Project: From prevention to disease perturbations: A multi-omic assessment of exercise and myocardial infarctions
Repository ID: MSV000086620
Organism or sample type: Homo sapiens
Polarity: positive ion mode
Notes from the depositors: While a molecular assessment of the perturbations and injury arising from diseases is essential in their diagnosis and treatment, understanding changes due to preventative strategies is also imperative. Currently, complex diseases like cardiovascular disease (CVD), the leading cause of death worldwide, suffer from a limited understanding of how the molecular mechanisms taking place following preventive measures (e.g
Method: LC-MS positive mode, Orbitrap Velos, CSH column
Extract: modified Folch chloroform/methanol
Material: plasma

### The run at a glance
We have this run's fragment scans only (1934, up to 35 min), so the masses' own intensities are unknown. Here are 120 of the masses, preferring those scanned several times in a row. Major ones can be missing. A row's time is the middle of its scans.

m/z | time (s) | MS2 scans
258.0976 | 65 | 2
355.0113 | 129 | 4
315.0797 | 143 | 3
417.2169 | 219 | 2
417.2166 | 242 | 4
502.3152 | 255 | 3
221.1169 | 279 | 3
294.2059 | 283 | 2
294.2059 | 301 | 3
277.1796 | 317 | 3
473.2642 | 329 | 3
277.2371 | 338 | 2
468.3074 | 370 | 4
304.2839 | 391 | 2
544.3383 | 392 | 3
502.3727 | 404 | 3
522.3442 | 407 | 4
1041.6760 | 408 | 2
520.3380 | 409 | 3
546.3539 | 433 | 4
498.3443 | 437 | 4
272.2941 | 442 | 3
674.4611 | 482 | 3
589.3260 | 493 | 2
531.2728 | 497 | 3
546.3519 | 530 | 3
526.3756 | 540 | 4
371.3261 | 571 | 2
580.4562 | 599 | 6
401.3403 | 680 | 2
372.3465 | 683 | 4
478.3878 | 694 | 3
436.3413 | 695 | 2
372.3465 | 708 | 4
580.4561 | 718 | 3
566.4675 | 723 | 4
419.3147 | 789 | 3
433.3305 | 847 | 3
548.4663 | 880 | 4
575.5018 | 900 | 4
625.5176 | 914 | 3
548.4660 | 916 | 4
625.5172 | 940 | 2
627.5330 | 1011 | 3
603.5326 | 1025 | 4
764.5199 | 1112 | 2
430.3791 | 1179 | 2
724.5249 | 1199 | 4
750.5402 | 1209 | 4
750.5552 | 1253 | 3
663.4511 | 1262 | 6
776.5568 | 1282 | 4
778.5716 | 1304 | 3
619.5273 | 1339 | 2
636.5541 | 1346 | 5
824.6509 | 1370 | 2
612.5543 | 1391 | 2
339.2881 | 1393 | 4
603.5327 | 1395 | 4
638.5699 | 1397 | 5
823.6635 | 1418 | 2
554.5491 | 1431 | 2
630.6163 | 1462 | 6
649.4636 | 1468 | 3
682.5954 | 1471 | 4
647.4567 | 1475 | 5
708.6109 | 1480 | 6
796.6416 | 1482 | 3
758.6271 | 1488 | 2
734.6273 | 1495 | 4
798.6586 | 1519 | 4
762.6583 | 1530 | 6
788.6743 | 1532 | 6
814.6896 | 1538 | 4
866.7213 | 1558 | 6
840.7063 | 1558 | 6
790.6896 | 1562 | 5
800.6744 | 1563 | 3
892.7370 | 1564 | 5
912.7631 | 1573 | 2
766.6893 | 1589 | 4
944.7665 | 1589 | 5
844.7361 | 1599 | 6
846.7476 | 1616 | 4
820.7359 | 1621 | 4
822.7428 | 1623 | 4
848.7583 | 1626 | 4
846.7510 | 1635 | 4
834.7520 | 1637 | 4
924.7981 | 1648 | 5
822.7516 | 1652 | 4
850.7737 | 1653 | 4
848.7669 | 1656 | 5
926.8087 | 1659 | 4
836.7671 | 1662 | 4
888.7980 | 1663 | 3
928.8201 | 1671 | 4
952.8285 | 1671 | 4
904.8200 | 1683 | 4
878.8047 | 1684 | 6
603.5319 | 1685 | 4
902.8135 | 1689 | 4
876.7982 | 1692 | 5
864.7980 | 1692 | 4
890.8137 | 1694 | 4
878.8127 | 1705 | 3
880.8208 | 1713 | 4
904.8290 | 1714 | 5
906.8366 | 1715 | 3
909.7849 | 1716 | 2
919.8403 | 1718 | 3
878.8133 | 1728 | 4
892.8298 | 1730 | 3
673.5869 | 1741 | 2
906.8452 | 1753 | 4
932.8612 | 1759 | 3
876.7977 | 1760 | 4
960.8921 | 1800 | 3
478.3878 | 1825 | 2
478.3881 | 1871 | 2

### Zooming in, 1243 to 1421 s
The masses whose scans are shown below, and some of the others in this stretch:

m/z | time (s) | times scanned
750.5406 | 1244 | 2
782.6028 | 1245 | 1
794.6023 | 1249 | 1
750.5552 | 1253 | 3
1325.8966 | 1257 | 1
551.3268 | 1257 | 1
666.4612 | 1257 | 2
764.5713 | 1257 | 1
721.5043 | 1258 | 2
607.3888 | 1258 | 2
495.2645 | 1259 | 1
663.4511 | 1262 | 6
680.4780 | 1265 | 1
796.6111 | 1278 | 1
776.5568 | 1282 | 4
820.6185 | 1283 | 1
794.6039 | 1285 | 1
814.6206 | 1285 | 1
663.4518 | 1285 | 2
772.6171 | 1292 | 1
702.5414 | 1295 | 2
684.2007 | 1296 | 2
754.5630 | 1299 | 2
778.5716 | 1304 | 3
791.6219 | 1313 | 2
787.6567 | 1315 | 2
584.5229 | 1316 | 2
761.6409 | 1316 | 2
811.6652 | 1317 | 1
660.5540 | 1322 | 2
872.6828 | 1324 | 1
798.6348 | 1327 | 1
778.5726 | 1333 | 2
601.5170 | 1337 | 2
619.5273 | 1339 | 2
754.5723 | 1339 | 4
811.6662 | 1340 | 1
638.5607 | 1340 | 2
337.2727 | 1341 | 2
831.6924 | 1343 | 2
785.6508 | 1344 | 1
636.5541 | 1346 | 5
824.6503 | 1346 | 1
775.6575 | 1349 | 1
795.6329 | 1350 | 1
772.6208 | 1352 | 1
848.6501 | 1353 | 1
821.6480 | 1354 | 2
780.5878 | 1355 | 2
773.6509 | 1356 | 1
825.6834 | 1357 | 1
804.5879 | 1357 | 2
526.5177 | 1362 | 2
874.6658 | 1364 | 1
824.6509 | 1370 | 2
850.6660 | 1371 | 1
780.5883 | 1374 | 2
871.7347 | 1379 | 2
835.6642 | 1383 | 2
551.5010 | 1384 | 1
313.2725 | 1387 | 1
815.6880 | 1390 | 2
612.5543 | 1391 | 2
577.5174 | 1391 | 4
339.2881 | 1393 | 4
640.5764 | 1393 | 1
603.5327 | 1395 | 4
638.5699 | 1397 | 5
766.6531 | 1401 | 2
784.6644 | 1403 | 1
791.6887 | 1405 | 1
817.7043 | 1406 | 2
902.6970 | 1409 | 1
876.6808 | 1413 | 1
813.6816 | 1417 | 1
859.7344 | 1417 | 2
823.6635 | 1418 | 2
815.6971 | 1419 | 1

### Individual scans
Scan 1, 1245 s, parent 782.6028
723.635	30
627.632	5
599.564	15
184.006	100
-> Best ion formula, uncertain: C45H85NO7P+.

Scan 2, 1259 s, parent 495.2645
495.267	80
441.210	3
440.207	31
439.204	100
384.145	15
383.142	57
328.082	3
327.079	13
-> Ion formula C30H40O4P+; adduct and structure open. Likely class: Organic phosphoric acids and derivatives.
Peaks:
- 327.079 C18H16O4P+
- 383.142 C22H24O4P+
- 439.204 C26H32O4P+ (loss of C4H8)
- 495.267 precursor

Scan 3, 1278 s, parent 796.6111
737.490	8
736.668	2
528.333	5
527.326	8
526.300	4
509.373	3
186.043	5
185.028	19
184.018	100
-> Best ion formula, uncertain: C46H85NO7P+. What was isolated is the M+2 isotope of that ion.

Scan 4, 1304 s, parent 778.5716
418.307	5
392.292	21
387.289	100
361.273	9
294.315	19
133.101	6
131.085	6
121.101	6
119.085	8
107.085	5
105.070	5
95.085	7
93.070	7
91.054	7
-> Ion formula C45H81NO7P+; adduct and structure open. Likely class: Glycerophospholipids.
Peaks:
- 91.054 C7H7+
- 93.070 C7H9+
- 95.085 C7H11+
- 105.070 C8H9+
- 107.085 C8H11+
- 119.085 C9H11+
- 121.101 C9H13+
- 131.085 C10H11+
- 133.101 C10H13+
- 294.315 C20H40N+
- 361.273 C23H37O3+
- 387.289 C25H39O3+
- 392.292 C20H43NO4P+
- 418.307 C22H45NO4P+

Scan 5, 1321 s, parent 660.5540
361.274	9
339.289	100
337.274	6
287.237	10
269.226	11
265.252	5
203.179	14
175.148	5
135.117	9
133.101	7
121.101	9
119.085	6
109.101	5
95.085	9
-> Best ion formula, uncertain: C41H74NO5+.
Peaks:
- 95.085 C7H11+
- 109.101 C8H13+
- 119.085 C9H11+
- 121.101 C9H13+
- 133.101 C10H13+
- 135.117 C10H15+
- 175.148 C13H19+
- 203.179 C15H23+
- 265.252 C18H33O+
- 269.226 C20H29+
- 287.237 C20H31O+
- 337.274 C21H37O3+
- 339.289 C21H39O3+
- 361.274 C23H37O3+

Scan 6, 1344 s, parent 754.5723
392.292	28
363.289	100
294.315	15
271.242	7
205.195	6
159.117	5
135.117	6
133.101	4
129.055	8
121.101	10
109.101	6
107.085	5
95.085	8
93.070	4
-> Ion formula C43H81NO7P+; adduct and structure open. Likely class: Glycerophospholipids.
Peaks:
- 93.070 C7H9+
- 95.085 C7H11+
- 107.085 C8H11+
- 109.101 C8H13+
- 121.101 C9H13+
- 129.055 C6H9O3+
- 135.117 C10H15+
- 159.117 C12H15+
- 205.195 C15H25+
- 271.242 C20H31+
- 294.315 C20H40N+
- 363.289 C23H39O3+
- 392.292 C20H43NO4P+

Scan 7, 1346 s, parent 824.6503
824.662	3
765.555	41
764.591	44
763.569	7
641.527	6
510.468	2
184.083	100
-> Best ion formula, uncertain: C48H91NO7P+. This scan alone may not settle the call.

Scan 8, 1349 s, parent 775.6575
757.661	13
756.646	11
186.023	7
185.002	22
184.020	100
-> Best ion formula, uncertain: C44H90N2O6P+. What was isolated is the M+2 isotope of that ion.

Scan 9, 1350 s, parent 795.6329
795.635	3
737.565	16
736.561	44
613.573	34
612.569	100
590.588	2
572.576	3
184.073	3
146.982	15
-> C44H89N2NaO6P+; most likely C44H89N2O6P as [M+Na]+. No structure assigned. Likely class: Sphingolipids.
Peaks:
- 146.982 C2H5NaO4P+
- 736.561 C41H80NNaO6P+ (loss of C3H9N)
- 795.635 precursor

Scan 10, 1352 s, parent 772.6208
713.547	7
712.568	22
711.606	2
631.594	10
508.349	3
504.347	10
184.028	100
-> Tentatively the lipid PC O-36:2 (C44H86NO7P, [M+H]+). This scan alone may not settle the call.
Peaks:
- 184.028 C8H9O3P+•
- 504.347 C26H51NO6P+
- 713.547 C41H78O7P+ (loss of C3H9N)

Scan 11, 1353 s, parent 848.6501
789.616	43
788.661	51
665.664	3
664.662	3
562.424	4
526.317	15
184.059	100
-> Best ion formula, uncertain: C50H91NO7P+. This scan alone may not settle the call.

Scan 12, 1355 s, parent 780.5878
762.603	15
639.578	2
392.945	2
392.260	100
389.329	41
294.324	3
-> Ion formula C45H83NO7P+; adduct and structure open. This scan alone may not settle the call.

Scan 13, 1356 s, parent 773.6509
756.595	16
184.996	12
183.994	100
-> Best ion formula, uncertain: C44H90N2O6P+.

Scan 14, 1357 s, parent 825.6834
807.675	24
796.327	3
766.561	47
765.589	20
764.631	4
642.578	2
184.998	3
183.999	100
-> Ion formula C48H94N2O6P+; adduct and structure open. This scan alone may not settle the call.

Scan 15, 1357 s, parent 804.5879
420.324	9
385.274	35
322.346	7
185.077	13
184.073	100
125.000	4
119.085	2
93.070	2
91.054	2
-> Ion formula C47H83NO7P+; adduct and structure open. Likely class: Glycerophospholipids.
Peaks:
- 184.073 C5H15NO4P+
- 322.346 C22H44N+
- 385.274 C25H37O3+
- 420.324 C22H47NO4P+

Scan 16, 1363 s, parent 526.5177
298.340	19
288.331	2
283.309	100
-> Ion formula C33H68NO3+; adduct and structure open. This scan alone may not settle the call.

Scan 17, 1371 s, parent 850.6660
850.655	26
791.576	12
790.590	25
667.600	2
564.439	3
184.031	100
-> Probably PC O-42:5, C50H92NO7P, as [M+H]+. This scan alone may not settle the call.
Peaks:
- 790.590 C47H83O7P+•

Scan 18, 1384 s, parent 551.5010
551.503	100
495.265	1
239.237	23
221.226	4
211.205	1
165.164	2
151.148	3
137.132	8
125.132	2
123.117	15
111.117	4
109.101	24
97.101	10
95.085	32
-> Ion formula C35H67O4+; adduct and structure open. Likely class: Glycerolipids.
Peaks:
- 95.085 C7H11+
- 97.101 C7H13+
- 109.101 C8H13+
- 111.117 C8H15+
- 123.117 C9H15+
- 125.132 C9H17+
- 137.132 C10H17+
- 151.148 C11H19+
- 165.164 C12H21+
- 221.226 C16H29+
- 239.237 C16H31O+
- 551.503 precursor

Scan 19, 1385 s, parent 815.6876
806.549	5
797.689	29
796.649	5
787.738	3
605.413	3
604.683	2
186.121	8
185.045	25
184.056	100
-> Best ion formula, uncertain: C47H94N2O6P+. What was isolated is the M+2 isotope of that ion.

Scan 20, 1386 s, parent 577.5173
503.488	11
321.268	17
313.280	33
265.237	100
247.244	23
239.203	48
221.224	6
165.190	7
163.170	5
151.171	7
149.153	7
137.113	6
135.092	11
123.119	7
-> Best ion formula, uncertain: C37H69O4+. Much of the strong signal is not assigned to this ion.

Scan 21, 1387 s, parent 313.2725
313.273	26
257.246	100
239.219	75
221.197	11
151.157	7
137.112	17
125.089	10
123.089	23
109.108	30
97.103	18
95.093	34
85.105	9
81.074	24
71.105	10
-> Best ion formula, uncertain: C19H37O3+. Much of the strong signal is not assigned to this ion.

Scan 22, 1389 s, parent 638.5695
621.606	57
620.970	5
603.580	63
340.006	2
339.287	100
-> Best ion formula, uncertain: C39H76NO5+. This scan alone may not settle the call. Much of the strong signal is not assigned to this ion.

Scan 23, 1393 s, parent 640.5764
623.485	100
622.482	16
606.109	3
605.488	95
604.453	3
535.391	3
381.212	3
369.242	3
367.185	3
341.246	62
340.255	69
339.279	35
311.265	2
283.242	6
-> Best ion formula, uncertain: C39H76NO5+. What was isolated is the M+2 isotope of that ion.

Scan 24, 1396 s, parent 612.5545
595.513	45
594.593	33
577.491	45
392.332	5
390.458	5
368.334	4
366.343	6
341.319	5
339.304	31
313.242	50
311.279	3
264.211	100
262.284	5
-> Best ion formula, uncertain: C37H74NO5+. This scan alone may not settle the call.

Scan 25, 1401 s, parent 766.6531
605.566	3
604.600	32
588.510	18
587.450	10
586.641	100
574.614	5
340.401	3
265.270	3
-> Probably HexCer 40:1;O2, C46H89NO8, as [M+H-H2O]+.
Peaks:
- 588.510 C38H68O4+•
- 604.600 C40H78NO2+

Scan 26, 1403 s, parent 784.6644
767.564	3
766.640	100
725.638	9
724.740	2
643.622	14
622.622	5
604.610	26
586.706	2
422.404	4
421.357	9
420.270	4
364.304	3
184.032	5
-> Best ion formula, uncertain: C46H90NO8+. Much of the strong signal is not assigned to this ion.

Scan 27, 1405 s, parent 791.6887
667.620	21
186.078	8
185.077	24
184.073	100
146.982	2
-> Probably SM 40:0;O2, C45H93N2O6P, as [M+H]+. What was isolated is the M+2 isotope of that ion.

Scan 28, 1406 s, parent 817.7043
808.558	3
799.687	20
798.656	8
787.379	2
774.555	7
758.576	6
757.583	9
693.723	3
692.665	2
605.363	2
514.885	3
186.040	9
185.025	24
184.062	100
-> Best ion formula, uncertain: C47H96N2O6P+. What was isolated is the M+2 isotope of that ion.

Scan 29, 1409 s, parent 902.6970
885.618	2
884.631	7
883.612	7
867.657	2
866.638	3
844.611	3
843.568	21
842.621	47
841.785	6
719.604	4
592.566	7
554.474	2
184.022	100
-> Best ion formula, uncertain: C52H98NNaO7P+. This ion alone may not settle the call.

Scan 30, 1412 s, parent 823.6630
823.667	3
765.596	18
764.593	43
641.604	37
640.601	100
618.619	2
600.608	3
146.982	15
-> C46H93N2NaO6P+; most likely C46H93N2O6P as [M+Na]+. No structure assigned. Likely class: Sphingolipids.
Peaks:
- 146.982 C2H5NaO4P+
- 764.593 C43H84NNaO6P+ (loss of C3H9N)
- 823.667 precursor

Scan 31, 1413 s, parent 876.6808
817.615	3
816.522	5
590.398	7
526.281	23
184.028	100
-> Best ion formula, uncertain: C52H95NO7P+. Likely class: Glycerophospholipids. This scan alone may not settle the call.
Peaks:
- 184.028 C8H9O3P+•
- 590.398 C34H57NO5P+

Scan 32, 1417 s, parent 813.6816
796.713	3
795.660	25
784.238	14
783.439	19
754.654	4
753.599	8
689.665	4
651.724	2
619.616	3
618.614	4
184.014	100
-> Best ion formula, uncertain: C47H94N2O6P+. This scan alone may not settle the call.

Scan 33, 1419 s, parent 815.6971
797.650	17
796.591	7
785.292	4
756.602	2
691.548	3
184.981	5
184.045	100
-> Best ion formula, uncertain: C47H96N2O6P+. This scan alone may not settle the call.

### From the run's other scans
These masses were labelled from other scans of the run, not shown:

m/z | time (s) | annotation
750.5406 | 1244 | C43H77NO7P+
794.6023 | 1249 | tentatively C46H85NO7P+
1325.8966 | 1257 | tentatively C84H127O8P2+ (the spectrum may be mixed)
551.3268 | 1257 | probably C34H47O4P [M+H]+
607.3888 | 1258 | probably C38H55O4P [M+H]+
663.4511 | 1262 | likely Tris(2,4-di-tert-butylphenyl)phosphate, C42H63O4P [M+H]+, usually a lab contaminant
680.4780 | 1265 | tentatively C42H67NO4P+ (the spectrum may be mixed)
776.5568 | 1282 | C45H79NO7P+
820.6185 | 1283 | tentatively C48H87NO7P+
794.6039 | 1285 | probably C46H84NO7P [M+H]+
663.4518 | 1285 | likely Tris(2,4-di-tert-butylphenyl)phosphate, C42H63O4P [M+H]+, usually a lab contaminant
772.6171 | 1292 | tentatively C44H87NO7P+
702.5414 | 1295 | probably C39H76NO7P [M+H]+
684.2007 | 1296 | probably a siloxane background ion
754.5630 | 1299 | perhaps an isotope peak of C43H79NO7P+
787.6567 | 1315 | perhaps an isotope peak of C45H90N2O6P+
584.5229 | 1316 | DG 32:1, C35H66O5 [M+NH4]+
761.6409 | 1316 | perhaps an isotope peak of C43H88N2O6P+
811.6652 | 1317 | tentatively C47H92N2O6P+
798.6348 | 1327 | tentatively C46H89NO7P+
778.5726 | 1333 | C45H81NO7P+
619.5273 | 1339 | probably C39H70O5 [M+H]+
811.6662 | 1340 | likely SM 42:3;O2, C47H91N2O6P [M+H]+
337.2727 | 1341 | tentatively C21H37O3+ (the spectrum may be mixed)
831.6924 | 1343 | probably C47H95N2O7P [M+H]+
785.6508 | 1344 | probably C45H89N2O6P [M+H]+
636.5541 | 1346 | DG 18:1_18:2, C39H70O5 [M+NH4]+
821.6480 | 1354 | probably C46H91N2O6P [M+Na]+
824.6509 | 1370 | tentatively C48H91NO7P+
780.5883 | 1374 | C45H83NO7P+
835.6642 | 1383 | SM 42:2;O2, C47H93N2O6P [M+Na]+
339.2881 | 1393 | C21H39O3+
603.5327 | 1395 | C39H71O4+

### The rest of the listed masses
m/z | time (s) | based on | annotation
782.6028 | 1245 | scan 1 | tentatively C45H85NO7P+
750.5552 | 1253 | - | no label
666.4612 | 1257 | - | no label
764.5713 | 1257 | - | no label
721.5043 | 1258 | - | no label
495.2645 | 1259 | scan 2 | C30H40O4P+
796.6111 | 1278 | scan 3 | perhaps an isotope peak of C46H85NO7P+
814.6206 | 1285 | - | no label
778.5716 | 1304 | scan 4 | C45H81NO7P+
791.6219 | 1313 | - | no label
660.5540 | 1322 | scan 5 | tentatively C41H74NO5+
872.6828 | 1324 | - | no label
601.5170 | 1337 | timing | probably [M+H-H2O]+ of the molecule that gives 619.5273 (C39H70O5)
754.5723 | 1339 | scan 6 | C43H81NO7P+
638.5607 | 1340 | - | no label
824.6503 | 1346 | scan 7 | tentatively C48H91NO7P+
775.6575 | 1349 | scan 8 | perhaps an isotope peak of C44H90N2O6P+
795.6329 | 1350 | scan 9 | probably C44H89N2O6P [M+Na]+
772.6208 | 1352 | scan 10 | tentatively PC O-36:2, C44H86NO7P [M+H]+
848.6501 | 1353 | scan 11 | tentatively C50H91NO7P+
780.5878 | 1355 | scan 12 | probably C45H83NO7P+
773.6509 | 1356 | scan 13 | tentatively C44H90N2O6P+
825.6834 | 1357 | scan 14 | probably C48H94N2O6P+
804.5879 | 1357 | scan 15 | C47H83NO7P+
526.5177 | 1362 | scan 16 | probably C33H68NO3+
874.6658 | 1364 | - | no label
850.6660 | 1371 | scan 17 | likely PC O-42:5, C50H92NO7P [M+H]+
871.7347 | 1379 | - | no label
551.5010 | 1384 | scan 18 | C35H67O4+
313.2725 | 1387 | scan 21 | tentatively C19H37O3+ (the spectrum may be mixed)
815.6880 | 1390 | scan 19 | perhaps an isotope peak of C47H94N2O6P+
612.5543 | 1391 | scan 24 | tentatively C37H74NO5+
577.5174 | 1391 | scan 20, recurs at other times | tentatively C37H69O4+ (the spectrum may be mixed) (perhaps background, or a peak's tail)
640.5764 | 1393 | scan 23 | perhaps an isotope peak of C39H76NO5+
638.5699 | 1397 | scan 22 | tentatively C39H76NO5+ (the spectrum may be mixed)
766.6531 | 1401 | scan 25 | likely HexCer 40:1;O2, C46H89NO8 [M+H-H2O]+
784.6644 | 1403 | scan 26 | tentatively C46H90NO8+ (the spectrum may be mixed)
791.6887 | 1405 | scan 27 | perhaps an isotope peak of C45H94N2O6P+
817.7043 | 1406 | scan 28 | perhaps an isotope peak of C47H96N2O6P+
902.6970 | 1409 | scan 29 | tentatively C52H98NNaO7P+
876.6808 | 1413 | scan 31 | tentatively C52H95NO7P+
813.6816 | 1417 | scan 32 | tentatively C47H94N2O6P+
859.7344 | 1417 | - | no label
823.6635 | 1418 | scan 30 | probably C46H93N2O6P [M+Na]+
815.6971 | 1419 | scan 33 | tentatively C47H96N2O6P+

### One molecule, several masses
- At 1339 s, 2 masses probably come from one molecule, C39H70O5: 619.5273 [M+H]+ and 601.5170 [M+H-H2O]+.